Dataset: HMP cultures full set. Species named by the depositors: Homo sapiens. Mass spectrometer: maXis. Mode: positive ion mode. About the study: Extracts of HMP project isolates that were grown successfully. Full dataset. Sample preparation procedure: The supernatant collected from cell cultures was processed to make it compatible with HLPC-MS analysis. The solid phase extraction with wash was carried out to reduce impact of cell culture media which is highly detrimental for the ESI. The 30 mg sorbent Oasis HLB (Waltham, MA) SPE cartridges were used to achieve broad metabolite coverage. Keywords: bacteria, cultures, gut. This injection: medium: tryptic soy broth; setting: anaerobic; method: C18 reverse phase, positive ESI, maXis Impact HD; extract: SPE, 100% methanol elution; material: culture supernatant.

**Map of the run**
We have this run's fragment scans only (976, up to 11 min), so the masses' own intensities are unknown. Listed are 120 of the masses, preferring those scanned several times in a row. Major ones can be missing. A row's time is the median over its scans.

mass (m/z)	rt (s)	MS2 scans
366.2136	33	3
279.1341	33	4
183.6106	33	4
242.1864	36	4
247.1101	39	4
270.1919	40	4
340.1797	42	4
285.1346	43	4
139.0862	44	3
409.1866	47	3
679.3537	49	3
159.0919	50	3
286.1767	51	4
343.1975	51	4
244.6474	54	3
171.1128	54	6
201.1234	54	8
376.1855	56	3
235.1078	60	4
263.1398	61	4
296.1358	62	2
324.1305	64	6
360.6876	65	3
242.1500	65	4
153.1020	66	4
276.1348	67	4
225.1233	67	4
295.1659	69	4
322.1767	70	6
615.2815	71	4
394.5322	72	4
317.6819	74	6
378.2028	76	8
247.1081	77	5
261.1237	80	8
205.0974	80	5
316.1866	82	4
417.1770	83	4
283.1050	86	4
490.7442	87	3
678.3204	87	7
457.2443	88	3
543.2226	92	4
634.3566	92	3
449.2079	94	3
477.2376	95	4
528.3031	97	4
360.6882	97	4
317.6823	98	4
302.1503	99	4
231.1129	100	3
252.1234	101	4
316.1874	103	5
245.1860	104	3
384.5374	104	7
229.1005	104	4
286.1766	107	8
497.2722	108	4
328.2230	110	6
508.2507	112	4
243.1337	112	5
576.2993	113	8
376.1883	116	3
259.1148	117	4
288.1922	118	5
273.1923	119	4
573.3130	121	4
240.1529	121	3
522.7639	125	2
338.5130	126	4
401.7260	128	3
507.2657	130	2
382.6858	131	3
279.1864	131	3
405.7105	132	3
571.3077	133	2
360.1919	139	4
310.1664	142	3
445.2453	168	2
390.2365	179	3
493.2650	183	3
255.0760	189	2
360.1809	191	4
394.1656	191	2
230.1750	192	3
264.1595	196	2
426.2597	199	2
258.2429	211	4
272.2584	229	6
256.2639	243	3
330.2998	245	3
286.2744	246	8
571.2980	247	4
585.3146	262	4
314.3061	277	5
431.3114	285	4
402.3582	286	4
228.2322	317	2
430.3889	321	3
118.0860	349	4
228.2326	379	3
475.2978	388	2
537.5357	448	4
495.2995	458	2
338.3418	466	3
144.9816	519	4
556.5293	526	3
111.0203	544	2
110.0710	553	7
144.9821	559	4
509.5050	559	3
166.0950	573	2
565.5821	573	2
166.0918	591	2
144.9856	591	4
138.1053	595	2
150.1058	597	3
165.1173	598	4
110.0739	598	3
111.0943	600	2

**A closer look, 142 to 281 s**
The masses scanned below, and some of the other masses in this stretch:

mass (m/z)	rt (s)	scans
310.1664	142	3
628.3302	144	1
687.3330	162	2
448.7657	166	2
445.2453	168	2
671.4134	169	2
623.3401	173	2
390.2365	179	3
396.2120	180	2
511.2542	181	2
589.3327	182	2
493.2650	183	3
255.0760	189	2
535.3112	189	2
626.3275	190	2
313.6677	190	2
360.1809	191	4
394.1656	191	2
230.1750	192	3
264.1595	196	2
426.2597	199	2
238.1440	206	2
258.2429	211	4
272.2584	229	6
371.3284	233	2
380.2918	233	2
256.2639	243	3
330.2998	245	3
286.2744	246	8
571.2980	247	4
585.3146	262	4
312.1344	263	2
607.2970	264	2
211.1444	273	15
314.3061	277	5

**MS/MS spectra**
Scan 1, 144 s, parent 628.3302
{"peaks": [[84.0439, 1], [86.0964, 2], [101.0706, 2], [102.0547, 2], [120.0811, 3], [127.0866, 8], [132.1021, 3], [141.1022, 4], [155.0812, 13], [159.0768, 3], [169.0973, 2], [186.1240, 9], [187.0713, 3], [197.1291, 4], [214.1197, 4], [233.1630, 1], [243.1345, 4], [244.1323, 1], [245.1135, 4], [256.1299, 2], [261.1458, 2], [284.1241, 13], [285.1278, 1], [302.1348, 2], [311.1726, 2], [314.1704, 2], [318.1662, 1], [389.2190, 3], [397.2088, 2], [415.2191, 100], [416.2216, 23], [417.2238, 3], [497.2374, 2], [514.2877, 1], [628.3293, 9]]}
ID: Ion C27H46N7O10+, likely [M+H]+ of C27H45N7O10; structure open. (p = 0.98).
Ranked candidates for C27H45N7O10 [M+H]+:
  CCC(C)C(NC(=O)C(CCC(=O)O)NC(=O)CNC(=O)C1CCCN1C(=O)C(NC(=O)C(N)CC(N)=O)C(C)C)C(=O)O (in silico): 0.08
  CC(C)CC(NC(=O)C(CCC(=O)O)NC(=O)CNC(=O)C1CCCN1C(=O)C(NC(=O)C(N)CC(N)=O)C(C)C)C(=O)O (in silico): 0.03
  not listed: 0.89
Assigned peaks:
  628.3293 C27H46N7O10+ (precursor)
  186.1240 C8H16N3O2+
  155.0812 C7H11N2O2+
  127.0866 C6H11N2O+

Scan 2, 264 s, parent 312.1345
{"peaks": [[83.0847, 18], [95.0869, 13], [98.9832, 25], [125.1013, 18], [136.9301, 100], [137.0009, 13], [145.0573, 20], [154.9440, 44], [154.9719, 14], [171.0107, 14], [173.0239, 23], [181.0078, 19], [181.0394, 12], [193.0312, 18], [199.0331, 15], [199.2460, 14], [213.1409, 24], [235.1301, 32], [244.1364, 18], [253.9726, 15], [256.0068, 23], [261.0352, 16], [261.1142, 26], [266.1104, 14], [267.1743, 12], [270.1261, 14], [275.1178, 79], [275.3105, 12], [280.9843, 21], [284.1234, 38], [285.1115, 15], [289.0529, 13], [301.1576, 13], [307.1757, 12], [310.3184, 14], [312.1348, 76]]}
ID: Ion formula probably C17H18N3O3+. Much of the strong signal is not assigned to this ion.

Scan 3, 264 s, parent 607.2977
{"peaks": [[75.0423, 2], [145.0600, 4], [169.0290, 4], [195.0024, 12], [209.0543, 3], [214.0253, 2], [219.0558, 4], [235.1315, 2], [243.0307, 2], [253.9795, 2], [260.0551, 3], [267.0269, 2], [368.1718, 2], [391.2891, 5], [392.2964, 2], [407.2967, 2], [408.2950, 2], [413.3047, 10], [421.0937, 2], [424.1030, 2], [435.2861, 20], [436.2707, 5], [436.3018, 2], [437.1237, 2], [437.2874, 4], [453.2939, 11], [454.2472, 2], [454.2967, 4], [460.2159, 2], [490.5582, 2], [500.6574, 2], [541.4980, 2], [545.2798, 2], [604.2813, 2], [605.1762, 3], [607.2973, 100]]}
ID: Ion formula probably C25H49N2NaO11P+. This ion alone may not settle the call. (p = 0.66).
Assigned peaks:
  607.2973 C25H49N2NaO11P+ (precursor)
  436.3018 C23H43NNaO5+
  408.2950 C20H42NO7+
  407.2967 C21H43O7+
  392.2964 C20H42NO6+
  260.0551 C13H10NO5+
  145.0600 C5H9N2O3+

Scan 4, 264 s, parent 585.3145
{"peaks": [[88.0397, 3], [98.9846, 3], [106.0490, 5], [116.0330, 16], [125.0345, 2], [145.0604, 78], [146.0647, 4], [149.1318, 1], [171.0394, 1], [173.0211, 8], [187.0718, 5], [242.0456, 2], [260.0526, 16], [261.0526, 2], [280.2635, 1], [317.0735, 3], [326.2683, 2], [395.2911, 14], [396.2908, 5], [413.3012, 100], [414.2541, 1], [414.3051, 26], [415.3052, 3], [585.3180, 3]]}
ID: Ion C25H50N2O11P+, likely [M+H]+ of C25H49N2O11P; structure open. (p = 0.72). Class: Carboxylic acids and derivatives.
Ranked candidates for C25H49N2O11P [M+H]+:
  CC(C)CCCCCCCCCCCC(O)CC(=O)NCC(=O)NC(COP(=O)(O)OCC(O)CO)C(=O)O (in silico): 0.15
  not listed: 0.85
Assigned peaks:
  585.3180 C25H50N2O11P+ (precursor)
  173.0211 C3H10O6P+
  145.0604 C5H9N2O3+
  116.0330 C4H6NO3+
  106.0490 C3H8NO3+

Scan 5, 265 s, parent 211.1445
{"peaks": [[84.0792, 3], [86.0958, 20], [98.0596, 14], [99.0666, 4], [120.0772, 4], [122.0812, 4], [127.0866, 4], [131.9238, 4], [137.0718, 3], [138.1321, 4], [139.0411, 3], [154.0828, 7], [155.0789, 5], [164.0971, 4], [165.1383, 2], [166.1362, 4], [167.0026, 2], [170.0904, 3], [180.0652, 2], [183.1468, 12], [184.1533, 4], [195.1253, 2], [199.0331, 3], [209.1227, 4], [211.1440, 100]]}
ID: Composition C11H19N2O2+; not identified further.

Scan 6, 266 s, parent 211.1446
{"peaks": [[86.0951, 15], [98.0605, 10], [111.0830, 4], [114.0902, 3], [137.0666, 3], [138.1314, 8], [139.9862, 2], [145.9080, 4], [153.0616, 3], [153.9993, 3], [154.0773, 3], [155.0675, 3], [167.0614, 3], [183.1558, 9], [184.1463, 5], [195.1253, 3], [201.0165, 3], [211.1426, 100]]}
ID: Ion C11H19N2O2+, likely [M+H]+ of C11H18N2O2; structure open.

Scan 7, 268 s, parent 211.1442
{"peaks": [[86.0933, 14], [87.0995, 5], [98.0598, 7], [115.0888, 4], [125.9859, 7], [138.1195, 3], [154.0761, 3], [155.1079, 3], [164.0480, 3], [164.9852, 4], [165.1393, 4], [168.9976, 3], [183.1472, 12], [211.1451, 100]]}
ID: Ion C11H19N2O2+, likely [M+H]+ of C11H18N2O2; structure open.

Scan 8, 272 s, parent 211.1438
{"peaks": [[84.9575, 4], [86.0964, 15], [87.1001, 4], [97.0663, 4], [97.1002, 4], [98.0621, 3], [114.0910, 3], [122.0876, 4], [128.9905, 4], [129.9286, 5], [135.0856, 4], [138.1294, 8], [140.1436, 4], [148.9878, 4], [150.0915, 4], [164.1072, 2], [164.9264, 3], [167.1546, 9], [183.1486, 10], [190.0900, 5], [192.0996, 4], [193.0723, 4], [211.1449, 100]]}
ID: Ion C11H19N2O2+, likely [M+H]+ of C11H18N2O2; structure open.

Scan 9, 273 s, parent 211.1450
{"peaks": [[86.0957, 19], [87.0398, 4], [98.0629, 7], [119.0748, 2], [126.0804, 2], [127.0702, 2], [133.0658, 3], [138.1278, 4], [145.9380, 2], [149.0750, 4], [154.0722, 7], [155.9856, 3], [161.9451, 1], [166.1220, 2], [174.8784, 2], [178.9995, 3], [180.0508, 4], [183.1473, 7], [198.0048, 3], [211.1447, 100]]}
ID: Ion C11H19N2O2+, likely [M+H]+ of C11H18N2O2; structure open. (p = 0.78). Class: Carboxylic acids and derivatives.
Ranked candidates for C11H18N2O2 [M+H]+:
  Cyclo(proline-leucine), CC(C)CC1NC(=O)C2CCCN2C1=O: 0.21
  CCCCC1NC(=O)C2CCCN2C1=O: 0.05
  not listed: 0.74
Assigned peaks:
  211.1447 C11H19N2O2+ (precursor)
  183.1473 C10H19N2O+ loss of CO
  166.1220 C10H16NO+ loss of CH3NO
  154.0722 C7H10N2O2+•
  138.1278 C9H16N+ loss of C2H3NO2
  86.0957 C5H12N+

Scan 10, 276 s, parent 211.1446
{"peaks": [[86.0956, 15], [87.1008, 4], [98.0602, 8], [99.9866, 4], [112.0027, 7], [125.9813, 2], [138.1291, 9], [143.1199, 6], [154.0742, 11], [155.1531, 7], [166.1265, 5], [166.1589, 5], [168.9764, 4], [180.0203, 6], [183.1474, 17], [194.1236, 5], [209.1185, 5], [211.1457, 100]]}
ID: By mass alone: 155.1531 C9H19N2+, 86.0956 C5H12N+. Often a marker: 86.0956 (leucine or isoleucine immonium); isomers are possible. Formula candidates: C11H19N2O2+ 0.31. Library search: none.

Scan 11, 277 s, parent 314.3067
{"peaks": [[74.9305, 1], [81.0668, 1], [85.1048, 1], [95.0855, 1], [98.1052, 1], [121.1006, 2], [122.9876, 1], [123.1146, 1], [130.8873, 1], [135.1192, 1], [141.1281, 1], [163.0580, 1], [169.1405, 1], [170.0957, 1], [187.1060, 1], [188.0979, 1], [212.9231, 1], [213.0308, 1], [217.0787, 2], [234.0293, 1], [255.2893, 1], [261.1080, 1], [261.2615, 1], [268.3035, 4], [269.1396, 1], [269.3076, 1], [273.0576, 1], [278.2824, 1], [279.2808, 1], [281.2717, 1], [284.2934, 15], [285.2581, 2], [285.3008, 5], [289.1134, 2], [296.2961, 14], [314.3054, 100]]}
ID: Ion C19H40NO2+, likely [M+H]+ of C19H39NO2; structure open. (p = 0.80).
Assigned peaks:
  314.3054 C19H40NO2+ (precursor)
  296.2961 C19H38NO+ loss of H2O
  284.2934 C18H38NO+ loss of CH2O
  278.2824 C19H36N+ loss of 2 H2O
  141.1281 C9H17O+
  121.1006 C9H13+
  95.0855 C7H11+

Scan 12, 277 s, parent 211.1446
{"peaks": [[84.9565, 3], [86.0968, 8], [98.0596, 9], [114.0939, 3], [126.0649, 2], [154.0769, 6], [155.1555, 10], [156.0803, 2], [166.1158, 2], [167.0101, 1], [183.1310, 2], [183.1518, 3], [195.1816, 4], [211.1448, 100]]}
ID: Composition C11H19N2O2+; not identified further.

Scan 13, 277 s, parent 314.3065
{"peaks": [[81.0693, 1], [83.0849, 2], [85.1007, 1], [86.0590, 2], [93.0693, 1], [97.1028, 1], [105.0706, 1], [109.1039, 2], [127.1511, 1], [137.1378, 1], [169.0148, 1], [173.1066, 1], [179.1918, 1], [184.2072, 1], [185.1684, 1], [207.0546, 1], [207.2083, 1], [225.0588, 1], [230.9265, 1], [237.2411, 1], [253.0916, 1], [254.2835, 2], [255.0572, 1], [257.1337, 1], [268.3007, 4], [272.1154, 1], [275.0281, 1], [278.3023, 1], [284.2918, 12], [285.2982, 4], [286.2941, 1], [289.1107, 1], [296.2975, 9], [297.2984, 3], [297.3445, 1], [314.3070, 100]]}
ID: Ion C19H40NO2+, likely [M+H]+ of C19H39NO2; structure open. A better scan would help confirm this. (p = 0.80).
Assigned peaks:
  314.3070 C19H40NO2+ (precursor)
  284.2918 C18H38NO+ loss of CH2O
  268.3007 C18H38N+ loss of CH2O2
  254.2835 C17H36N+ loss of C2H4O2
  105.0706 C8H9+
  93.0693 C7H9+
  86.0590 C4H8NO+
  85.1007 C6H13+
  83.0849 C6H11+
  81.0693 C6H9+

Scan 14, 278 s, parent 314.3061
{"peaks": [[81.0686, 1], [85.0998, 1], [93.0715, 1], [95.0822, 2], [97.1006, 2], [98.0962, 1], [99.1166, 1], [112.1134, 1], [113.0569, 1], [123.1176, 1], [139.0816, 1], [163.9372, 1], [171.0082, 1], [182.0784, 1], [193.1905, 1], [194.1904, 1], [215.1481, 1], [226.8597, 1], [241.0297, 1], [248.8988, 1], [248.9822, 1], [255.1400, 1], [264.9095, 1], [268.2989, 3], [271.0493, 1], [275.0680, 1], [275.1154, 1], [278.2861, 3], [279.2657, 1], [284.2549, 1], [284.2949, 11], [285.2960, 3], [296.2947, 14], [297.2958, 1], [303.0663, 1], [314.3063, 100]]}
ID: Ion C19H40NO2+, likely [M+H]+ of C19H39NO2; structure open. (p = 0.80).
Assigned peaks:
  314.3063 C19H40NO2+ (precursor)
  296.2947 C19H38NO+ loss of H2O
  284.2949 C18H38NO+ loss of CH2O
  279.2657 C19H35O+ loss of H2O + NH3
  268.2989 C18H38N+ loss of CH2O2
  123.1176 C9H15+
  99.1166 C7H15+
  98.0962 C6H12N+
  97.1006 C7H13+
  85.0998 C6H13+
  81.0686 C6H9+

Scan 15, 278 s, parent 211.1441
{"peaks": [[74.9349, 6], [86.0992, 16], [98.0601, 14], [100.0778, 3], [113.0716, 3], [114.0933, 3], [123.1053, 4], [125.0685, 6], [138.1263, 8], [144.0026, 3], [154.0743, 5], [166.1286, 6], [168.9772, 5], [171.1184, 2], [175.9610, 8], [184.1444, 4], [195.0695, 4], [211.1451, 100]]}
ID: Ion C11H19N2O2+, likely [M+H]+ of C11H18N2O2; structure open.

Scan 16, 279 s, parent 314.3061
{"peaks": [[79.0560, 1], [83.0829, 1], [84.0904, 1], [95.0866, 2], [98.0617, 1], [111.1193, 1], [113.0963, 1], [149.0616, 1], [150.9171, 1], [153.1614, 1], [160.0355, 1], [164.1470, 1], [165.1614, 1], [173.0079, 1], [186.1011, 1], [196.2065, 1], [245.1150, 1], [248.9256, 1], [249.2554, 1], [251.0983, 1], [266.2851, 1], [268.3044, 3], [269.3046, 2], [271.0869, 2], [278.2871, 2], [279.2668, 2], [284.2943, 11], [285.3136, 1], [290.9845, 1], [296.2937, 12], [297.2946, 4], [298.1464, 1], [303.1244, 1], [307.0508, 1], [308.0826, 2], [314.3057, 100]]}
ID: Ion C19H40NO2+, likely [M+H]+ of C19H39NO2; structure open. (p = 0.84).
Assigned peaks:
  314.3057 C19H40NO2+ (precursor)
  296.2937 C19H38NO+ loss of H2O
  284.2943 C18H38NO+ loss of CH2O
  279.2668 C19H35O+ loss of H2O + NH3
  266.2851 C18H36N+ loss of CH4O2
  249.2554 C18H33+
  196.2065 C13H26N+
  113.0963 C7H13O+

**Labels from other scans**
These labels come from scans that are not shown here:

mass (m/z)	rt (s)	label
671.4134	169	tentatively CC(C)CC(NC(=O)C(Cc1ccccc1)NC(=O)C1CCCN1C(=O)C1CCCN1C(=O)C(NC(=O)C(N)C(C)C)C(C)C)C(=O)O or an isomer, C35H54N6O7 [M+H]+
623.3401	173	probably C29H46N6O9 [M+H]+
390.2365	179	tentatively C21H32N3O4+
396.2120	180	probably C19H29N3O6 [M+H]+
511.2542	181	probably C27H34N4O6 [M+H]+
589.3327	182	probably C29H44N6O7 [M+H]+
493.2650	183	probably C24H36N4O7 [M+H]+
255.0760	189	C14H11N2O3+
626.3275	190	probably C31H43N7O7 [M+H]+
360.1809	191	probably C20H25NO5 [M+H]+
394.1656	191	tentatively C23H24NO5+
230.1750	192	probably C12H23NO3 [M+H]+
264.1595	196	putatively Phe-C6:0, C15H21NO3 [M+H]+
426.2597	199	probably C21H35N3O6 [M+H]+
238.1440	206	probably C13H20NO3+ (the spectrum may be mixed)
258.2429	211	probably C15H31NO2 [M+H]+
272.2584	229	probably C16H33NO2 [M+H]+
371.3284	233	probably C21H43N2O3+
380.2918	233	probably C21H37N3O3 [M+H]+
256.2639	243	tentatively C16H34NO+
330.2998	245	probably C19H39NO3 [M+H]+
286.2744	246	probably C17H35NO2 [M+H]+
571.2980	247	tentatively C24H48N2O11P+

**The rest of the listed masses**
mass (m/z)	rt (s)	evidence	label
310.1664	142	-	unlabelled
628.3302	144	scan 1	probably C27H45N7O10 [M+H]+
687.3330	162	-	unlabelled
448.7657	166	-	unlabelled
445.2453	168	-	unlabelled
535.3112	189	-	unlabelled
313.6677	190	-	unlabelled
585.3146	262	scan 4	probably C25H49N2O11P [M+H]+
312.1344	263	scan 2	tentatively C17H18N3O3+ (the spectrum may be mixed)
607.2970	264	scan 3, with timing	probably [M+Na]+ of the molecule that gives 585.3146 (C25H49N2O11P)
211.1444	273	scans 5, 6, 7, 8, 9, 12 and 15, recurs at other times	probably C11H18N2O2 [M+H]+ (perhaps background, or a peak's tail)
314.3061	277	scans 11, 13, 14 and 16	probably C19H39NO2 [M+H]+

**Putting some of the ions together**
- At 262 s, 2 masses probably come from one molecule, C25H49N2O11P: 585.3146 [M+H]+ and 607.2970 [M+Na]+.